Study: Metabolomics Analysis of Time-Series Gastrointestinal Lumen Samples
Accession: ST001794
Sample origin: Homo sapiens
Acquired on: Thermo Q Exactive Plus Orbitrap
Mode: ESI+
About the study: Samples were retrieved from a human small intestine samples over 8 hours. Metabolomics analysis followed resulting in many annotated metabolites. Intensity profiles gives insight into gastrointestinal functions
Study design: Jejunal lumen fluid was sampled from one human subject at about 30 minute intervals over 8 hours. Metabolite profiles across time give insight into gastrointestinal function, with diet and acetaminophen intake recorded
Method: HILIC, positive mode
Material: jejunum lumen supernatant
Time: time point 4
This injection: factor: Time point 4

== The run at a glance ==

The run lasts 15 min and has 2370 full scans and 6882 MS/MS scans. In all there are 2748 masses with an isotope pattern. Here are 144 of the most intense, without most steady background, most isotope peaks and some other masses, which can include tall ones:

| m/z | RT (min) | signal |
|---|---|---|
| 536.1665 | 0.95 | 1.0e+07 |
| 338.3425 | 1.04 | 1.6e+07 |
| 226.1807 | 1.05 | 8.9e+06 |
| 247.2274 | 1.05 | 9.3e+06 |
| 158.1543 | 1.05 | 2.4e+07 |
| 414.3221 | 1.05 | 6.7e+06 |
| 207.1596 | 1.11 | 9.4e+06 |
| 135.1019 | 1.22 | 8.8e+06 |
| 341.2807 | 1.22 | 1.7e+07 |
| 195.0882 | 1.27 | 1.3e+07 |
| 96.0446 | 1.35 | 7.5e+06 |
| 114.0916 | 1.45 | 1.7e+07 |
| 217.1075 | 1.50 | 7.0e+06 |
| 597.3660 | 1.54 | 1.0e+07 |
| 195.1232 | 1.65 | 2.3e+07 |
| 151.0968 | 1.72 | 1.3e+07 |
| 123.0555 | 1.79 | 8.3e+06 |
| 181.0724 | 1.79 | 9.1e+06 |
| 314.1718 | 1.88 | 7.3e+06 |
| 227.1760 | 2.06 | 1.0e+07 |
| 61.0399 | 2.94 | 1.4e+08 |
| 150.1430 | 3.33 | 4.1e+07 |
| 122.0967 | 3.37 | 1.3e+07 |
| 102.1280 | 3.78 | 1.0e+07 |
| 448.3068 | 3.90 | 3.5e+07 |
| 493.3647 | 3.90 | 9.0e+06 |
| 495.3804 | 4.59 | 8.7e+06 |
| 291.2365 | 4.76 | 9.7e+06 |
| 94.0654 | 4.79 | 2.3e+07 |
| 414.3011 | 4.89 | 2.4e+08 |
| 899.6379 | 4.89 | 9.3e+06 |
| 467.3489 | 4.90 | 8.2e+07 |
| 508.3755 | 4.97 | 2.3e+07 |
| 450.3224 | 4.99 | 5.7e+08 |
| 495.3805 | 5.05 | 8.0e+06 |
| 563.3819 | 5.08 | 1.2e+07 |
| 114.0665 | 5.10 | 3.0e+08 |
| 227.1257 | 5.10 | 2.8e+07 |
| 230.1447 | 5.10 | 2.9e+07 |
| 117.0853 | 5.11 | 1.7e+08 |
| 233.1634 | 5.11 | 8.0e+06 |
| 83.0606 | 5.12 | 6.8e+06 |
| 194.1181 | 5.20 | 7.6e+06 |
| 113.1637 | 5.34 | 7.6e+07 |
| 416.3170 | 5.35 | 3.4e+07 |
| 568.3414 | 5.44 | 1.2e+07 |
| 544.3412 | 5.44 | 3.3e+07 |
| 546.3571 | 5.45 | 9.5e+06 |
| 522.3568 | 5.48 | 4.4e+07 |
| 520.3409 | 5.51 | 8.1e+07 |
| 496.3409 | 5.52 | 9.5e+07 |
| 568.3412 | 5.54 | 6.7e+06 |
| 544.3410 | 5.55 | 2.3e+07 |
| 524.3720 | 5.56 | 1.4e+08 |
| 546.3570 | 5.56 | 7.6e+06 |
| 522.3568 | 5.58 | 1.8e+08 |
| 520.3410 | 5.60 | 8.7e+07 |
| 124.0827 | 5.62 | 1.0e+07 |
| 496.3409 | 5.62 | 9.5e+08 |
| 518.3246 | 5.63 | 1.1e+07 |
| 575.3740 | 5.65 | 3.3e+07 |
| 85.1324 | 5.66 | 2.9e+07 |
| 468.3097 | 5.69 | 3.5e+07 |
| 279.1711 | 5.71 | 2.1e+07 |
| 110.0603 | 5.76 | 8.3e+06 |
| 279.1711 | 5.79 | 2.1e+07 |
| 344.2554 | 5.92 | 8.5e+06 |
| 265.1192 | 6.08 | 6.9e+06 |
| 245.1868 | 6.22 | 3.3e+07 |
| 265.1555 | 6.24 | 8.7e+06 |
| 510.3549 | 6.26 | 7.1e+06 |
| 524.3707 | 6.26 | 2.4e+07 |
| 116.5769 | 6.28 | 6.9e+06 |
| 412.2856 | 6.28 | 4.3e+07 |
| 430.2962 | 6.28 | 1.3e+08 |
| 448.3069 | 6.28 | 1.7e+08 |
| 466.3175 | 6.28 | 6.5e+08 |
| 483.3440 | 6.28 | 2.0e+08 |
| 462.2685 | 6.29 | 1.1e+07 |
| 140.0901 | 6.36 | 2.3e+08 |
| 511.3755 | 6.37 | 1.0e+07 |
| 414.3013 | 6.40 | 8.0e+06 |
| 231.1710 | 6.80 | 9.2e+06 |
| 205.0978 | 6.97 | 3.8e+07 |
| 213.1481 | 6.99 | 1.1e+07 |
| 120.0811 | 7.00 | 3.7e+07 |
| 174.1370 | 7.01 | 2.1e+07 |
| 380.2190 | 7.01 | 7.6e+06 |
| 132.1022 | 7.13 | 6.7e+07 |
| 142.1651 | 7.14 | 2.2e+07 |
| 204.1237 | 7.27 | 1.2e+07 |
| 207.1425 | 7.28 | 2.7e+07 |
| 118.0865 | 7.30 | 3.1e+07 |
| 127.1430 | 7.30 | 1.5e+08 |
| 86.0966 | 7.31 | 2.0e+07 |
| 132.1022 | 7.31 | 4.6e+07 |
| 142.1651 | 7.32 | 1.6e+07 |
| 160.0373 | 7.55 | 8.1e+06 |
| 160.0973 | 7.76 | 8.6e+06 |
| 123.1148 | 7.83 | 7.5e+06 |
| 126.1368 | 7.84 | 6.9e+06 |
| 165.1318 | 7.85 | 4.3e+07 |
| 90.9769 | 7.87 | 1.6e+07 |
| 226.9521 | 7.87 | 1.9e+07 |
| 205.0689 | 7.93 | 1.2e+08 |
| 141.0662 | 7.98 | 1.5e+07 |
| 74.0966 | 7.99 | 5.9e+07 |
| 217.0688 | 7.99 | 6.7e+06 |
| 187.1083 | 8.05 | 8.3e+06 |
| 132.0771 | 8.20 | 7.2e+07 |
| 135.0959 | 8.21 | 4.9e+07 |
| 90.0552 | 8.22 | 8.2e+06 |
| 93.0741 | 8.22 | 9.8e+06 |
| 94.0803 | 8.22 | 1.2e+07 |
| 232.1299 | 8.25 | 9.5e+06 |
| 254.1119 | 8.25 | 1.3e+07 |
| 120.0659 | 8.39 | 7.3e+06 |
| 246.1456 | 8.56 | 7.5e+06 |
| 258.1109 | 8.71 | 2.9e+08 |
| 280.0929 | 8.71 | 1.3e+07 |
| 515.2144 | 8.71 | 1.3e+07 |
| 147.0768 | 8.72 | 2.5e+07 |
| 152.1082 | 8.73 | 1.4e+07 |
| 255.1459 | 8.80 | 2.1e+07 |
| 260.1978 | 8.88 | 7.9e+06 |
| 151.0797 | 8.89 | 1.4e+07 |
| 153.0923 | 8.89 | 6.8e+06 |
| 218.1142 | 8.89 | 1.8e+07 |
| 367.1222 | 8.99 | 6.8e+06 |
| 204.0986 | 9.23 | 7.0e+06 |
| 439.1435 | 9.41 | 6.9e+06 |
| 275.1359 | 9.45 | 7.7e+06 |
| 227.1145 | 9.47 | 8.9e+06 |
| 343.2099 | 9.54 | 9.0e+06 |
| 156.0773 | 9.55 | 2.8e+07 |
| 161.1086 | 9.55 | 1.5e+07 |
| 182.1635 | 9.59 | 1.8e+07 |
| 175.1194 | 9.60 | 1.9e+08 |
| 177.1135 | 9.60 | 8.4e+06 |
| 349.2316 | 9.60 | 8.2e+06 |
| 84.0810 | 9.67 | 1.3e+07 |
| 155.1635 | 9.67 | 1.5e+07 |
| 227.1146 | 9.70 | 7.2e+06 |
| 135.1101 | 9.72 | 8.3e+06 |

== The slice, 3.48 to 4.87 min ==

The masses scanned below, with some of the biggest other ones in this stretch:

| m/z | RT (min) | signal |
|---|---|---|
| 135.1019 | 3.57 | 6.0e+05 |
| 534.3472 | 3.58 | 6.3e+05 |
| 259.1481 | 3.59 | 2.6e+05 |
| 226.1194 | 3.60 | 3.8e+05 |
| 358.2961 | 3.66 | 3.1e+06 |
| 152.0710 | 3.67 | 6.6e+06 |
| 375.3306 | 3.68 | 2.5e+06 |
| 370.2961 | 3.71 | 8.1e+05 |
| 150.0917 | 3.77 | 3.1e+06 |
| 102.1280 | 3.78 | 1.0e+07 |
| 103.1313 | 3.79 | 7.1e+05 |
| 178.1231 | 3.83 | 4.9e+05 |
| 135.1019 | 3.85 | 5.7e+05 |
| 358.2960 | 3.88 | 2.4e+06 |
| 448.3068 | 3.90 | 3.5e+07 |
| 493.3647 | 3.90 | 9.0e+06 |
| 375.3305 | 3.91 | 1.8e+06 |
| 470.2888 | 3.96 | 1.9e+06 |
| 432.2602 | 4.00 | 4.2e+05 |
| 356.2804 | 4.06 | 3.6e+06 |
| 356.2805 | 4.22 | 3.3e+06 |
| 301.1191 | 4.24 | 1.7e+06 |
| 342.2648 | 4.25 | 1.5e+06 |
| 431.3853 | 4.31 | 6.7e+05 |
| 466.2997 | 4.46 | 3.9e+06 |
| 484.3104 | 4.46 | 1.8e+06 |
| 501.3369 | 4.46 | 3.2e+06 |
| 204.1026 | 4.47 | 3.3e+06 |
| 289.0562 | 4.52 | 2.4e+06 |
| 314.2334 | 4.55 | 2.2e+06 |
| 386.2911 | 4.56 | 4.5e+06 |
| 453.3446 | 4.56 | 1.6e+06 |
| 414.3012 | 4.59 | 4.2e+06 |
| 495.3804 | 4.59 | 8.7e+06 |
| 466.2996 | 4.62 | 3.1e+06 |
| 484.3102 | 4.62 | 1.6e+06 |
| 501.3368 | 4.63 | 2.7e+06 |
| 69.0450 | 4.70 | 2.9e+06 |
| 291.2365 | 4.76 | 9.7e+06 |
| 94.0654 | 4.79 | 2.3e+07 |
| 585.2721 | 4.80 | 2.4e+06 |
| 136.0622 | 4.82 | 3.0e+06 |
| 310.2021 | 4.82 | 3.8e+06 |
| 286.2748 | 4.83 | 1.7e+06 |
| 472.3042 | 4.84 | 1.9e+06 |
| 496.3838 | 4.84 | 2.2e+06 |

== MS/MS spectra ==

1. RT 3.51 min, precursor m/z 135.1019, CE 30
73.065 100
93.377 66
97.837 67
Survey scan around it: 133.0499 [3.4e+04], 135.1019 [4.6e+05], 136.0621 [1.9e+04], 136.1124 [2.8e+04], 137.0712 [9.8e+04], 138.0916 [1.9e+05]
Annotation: Ion formula C6H15O3+; adduct and structure open. This scan alone may not settle the call.

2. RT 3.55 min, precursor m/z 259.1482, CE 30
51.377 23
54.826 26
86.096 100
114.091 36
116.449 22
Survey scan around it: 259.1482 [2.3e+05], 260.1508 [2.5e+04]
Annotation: Ion formula C12H23N2O2S+; adduct and structure open. Another ion of the same compound would help confirm this. (p = 0.96).
Fragment ions:
- m/z 114.091 C6H12NO+
- m/z 86.096 C5H12N+

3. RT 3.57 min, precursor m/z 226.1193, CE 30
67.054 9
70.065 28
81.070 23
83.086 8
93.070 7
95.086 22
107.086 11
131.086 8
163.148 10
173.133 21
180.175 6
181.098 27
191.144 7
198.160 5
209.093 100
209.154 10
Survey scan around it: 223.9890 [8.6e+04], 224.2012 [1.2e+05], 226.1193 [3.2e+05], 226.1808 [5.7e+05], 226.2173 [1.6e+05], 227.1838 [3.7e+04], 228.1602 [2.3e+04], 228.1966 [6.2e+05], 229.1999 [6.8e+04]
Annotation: Ion C10H16N3O3+, likely [M+H]+ of C10H15N3O3; structure open. (p = 0.87) Class: Carboxylic acids and derivatives. The spectrum may be mixed.
Ranked candidates for C10H15N3O3 [M+H]+:
- 5-oxo-N-(pyrrolidine-2-carbonyl)pyrrolidine-2-carboxamide, O=C1CCC(C(=O)NC(=O)C2CCCN2)N1: 0.09
- NC(=O)C1CCCN1C(=O)C1CCC(=O)N1: 0.05
- NC(=O)CCC1NC(=O)C2CCCN2C1=O (in silico): 0.04
- not listed: 0.82
Fragment ions:
- m/z 209.093 C10H13N2O3+ (NH3 lost)
- m/z 181.098 C9H13N2O2+ (CH3NO lost)
- m/z 107.086 C8H11+
- m/z 95.086 C7H11+
- m/z 93.070 C7H9+
- m/z 83.086 C6H11+
- m/z 81.070 C6H9+
- m/z 70.065 C4H8N+
- m/z 67.054 C5H7+

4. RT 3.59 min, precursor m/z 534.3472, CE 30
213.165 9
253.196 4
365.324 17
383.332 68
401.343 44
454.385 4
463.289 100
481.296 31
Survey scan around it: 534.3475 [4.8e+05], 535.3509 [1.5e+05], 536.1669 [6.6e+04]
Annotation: Ion C27H52NO7S+, likely [M+NH4]+ of C27H48O7S; structure open.

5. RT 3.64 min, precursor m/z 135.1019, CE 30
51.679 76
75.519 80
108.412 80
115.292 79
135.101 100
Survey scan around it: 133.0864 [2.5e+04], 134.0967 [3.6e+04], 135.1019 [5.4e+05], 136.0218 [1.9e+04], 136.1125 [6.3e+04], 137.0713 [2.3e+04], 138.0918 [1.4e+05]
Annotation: Ion formula C6H15O3+; adduct and structure open. This scan alone may not settle the call. Much of the strong signal is not assigned to this ion.

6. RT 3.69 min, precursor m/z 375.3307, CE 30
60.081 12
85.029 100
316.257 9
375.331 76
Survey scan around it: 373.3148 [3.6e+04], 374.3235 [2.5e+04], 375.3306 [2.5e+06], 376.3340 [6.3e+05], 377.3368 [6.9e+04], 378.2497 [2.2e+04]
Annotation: By mass alone: 85.029 C4H5O2+, 60.081 C3H10N+.

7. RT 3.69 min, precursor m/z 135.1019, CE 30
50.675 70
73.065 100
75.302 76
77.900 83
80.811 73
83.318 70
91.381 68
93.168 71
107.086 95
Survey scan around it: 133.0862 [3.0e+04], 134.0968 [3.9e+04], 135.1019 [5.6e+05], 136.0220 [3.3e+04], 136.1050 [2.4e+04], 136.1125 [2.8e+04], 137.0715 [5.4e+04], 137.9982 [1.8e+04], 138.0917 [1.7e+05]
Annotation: Ion C6H15O3+, likely [M+H]+ of C6H14O3; structure open. Much of the strong signal is not assigned to this ion.

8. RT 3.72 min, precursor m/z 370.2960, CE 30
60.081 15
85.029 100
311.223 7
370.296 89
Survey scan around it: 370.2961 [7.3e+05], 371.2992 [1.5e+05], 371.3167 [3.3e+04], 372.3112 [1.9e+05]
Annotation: Ion C21H40NO4+, likely [M]+ of C21H40NO4; structure open. (p = 0.89). Class: Fatty Acyls.
Fragment ions:
- m/z 370.296 C21H40NO4+ precursor
- m/z 311.223 C18H31O4+ (C3H9N lost)
- m/z 85.029 C4H5O2+
- m/z 60.081 C3H10N+

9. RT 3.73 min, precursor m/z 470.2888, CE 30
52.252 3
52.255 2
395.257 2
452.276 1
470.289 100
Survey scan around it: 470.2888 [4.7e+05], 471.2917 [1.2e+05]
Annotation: Ion C26H41NNaO5+, likely [M+Na]+ of C26H41NO5; structure open.

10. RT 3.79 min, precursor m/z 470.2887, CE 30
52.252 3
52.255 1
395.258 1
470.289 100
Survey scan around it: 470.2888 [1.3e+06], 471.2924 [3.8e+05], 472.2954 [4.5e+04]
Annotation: Tentative composition C26H41NNaO5+. This scan alone may not settle the call.

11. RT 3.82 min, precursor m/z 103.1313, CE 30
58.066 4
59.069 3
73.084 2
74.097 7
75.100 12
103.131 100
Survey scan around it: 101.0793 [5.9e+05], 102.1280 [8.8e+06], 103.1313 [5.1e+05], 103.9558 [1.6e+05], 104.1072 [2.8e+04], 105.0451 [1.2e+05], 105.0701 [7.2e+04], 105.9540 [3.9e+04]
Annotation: Ion formula C6H16N+; adduct and structure open. What was isolated is the M+1 isotope of that ion.

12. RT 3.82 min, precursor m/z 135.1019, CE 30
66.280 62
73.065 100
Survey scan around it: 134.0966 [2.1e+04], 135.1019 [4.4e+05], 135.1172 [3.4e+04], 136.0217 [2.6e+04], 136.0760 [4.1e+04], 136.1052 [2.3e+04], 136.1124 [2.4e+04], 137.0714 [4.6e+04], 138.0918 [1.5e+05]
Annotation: Ion C6H15O3+, likely [M+H]+ of C6H14O3; structure open. This scan alone may not settle the call. (p = 0.80).
Ranked candidates for C6H14O3 [M+H]+:
- 2-(2-Ethoxyethoxy)ethanol, CCOCCOCCO: 0.29
- 1-methoxy-2-(methoxymethoxy)propane, COCOC(C)COC: 0.04
- not listed: 0.67
Fragment ions:
- m/z 73.065 C4H9O+ (C2H6O2 lost)

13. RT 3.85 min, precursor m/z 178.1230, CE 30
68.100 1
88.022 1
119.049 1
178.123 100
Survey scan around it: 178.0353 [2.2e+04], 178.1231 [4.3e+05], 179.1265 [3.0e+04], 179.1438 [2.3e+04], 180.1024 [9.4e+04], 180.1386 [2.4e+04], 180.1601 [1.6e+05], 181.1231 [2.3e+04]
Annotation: Tentative composition C11H16NO+. This scan alone may not settle the call.

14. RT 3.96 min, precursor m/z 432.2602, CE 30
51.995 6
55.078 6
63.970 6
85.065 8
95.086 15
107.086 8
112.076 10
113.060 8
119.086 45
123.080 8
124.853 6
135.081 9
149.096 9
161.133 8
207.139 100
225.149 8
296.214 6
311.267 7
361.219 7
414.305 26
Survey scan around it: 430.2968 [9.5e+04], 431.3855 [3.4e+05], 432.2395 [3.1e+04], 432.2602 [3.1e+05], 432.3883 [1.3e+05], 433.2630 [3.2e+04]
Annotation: Ion C21H38NO8+, likely [M+NH4]+ of C21H34O8; structure open. This scan alone may not settle the call. (p = 0.88).
Fragment ions:
- m/z 225.149 C13H21O3+
- m/z 207.139 C13H19O2+
- m/z 161.133 C12H17+
- m/z 149.096 C10H13O+
- m/z 135.081 C9H11O+
- m/z 123.080 C8H11O+
- m/z 119.086 C9H11+
- m/z 113.060 C6H9O2+
- m/z 107.086 C8H11+
- m/z 95.086 C7H11+
- m/z 85.065 C5H9O+

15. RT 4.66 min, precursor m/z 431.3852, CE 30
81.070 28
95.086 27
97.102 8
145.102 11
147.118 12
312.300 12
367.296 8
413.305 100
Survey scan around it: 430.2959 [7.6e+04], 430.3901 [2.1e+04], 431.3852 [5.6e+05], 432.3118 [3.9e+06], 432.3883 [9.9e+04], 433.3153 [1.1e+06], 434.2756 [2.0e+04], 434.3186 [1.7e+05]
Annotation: By mass alone: 147.118 C11H15+, 145.102 C11H13+, 97.102 C7H13+, 95.086 C7H11+, 81.070 C6H9+.

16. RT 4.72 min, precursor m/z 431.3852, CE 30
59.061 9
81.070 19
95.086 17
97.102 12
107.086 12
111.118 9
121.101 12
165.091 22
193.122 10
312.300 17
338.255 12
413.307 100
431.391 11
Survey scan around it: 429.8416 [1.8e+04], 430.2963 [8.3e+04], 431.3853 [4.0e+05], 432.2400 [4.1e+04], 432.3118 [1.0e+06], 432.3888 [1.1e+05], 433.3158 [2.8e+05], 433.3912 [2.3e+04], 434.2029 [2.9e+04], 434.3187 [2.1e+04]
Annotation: By mass alone: 111.118 C8H15+, 107.086 C8H11+, 97.102 C7H13+, 95.086 C7H11+, 81.070 C6H9+, 59.061 C2H7N2+.

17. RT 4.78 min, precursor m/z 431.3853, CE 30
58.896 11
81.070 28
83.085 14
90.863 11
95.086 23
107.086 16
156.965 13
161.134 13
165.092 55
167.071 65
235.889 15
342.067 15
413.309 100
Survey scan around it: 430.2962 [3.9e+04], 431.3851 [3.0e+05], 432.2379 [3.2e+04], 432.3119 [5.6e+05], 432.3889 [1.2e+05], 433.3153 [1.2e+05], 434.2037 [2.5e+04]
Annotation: By mass alone: 167.071 C9H11O3+, 165.092 C10H13O2+, 107.086 C8H11+, 95.086 C7H11+, 83.085 C6H11+, 81.070 C6H9+.

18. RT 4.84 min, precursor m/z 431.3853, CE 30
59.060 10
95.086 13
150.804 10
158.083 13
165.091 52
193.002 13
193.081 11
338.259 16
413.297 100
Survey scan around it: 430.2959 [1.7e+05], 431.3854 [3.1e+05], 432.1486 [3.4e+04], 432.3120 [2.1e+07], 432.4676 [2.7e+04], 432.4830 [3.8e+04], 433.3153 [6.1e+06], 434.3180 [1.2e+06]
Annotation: By mass alone: 95.086 C7H11+, 59.060 C2H7N2+.

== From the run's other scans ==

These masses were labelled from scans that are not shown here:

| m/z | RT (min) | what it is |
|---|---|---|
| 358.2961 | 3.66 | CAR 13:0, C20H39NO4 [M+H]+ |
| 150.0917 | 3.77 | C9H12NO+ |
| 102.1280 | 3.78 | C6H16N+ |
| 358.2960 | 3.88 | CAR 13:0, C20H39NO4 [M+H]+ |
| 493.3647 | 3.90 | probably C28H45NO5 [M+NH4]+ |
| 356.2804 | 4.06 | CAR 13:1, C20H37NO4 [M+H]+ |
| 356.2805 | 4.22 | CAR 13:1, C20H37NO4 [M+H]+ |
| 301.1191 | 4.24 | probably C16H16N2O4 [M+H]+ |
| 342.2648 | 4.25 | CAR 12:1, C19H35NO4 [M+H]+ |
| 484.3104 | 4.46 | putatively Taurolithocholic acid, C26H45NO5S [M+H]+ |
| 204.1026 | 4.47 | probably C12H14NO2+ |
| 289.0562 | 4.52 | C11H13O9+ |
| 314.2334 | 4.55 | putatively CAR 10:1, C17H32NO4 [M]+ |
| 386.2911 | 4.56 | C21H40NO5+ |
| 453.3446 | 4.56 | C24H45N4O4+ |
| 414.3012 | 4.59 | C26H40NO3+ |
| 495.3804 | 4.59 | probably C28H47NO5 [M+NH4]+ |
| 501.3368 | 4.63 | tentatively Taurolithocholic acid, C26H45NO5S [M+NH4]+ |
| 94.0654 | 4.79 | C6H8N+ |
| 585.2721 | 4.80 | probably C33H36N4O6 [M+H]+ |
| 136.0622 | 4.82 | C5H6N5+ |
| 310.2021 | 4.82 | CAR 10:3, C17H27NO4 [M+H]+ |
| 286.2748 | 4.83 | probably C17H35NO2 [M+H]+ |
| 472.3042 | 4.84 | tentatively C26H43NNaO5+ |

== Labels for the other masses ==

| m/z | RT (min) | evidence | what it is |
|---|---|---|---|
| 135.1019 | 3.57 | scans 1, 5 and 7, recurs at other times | probably C6H14O3 [M+H]+ (the spectrum may be mixed) (perhaps background, or a peak's tail) |
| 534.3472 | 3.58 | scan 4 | probably C27H48O7S [M+NH4]+ |
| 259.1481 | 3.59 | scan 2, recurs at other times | probably C12H23N2O2S+ (perhaps background, or a peak's tail) |
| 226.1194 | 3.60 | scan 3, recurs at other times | probably C10H15N3O3 [M+H]+ (the spectrum may be mixed) (perhaps background, or a peak's tail) |
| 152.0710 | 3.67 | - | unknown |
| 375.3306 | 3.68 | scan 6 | unknown |
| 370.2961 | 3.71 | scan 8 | probably C21H40NO4 [M]+ |
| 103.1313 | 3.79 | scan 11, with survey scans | probably an isotope peak of 102.1280 |
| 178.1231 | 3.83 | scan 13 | tentatively C11H16NO+ |
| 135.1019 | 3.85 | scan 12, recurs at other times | probably C6H14O3 [M+H]+ (perhaps background, or a peak's tail) |
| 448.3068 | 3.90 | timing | probably [M+H]+ of the molecule that gives 470.2888 (C26H41NO5) |
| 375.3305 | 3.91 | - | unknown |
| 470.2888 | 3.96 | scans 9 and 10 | probably C26H41NO5 [M+Na]+ |
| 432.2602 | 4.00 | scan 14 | probably C21H34O8 [M+NH4]+ |
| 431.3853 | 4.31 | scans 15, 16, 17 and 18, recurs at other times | unknown (perhaps background, or a peak's tail) |
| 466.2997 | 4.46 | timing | probably [M+H-H2O]+ of the molecule that gives 484.3104 (putatively Taurolithocholic acid) |
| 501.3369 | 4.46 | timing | probably [M+NH4]+ of the molecule that gives 484.3104 (putatively Taurolithocholic acid) |
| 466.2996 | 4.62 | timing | probably [M+H-H2O]+ of the molecule that gives 501.3368 (tentatively Taurolithocholic acid) |
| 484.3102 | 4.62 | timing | probably [M+H]+ of the molecule that gives 501.3368 (tentatively Taurolithocholic acid) |
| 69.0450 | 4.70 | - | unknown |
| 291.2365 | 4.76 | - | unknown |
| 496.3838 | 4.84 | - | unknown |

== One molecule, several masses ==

- At 3.96 min, 2 masses probably come from one molecule, C26H41NO5: 470.2888 [M+Na]+ and 448.3068 [M+H]+.
- At 4.46 min, 3 masses probably come from one molecule, putatively Taurolithocholic acid (C26H45NO5S): 484.3104 [M+H]+, 501.3369 [M+NH4]+ and 466.2997 [M+H-H2O]+.
- At 4.63 min, 3 masses probably come from one molecule, tentatively Taurolithocholic acid (C26H45NO5S): 501.3368 [M+NH4]+, 484.3102 [M+H]+ and 466.2996 [M+H-H2O]+.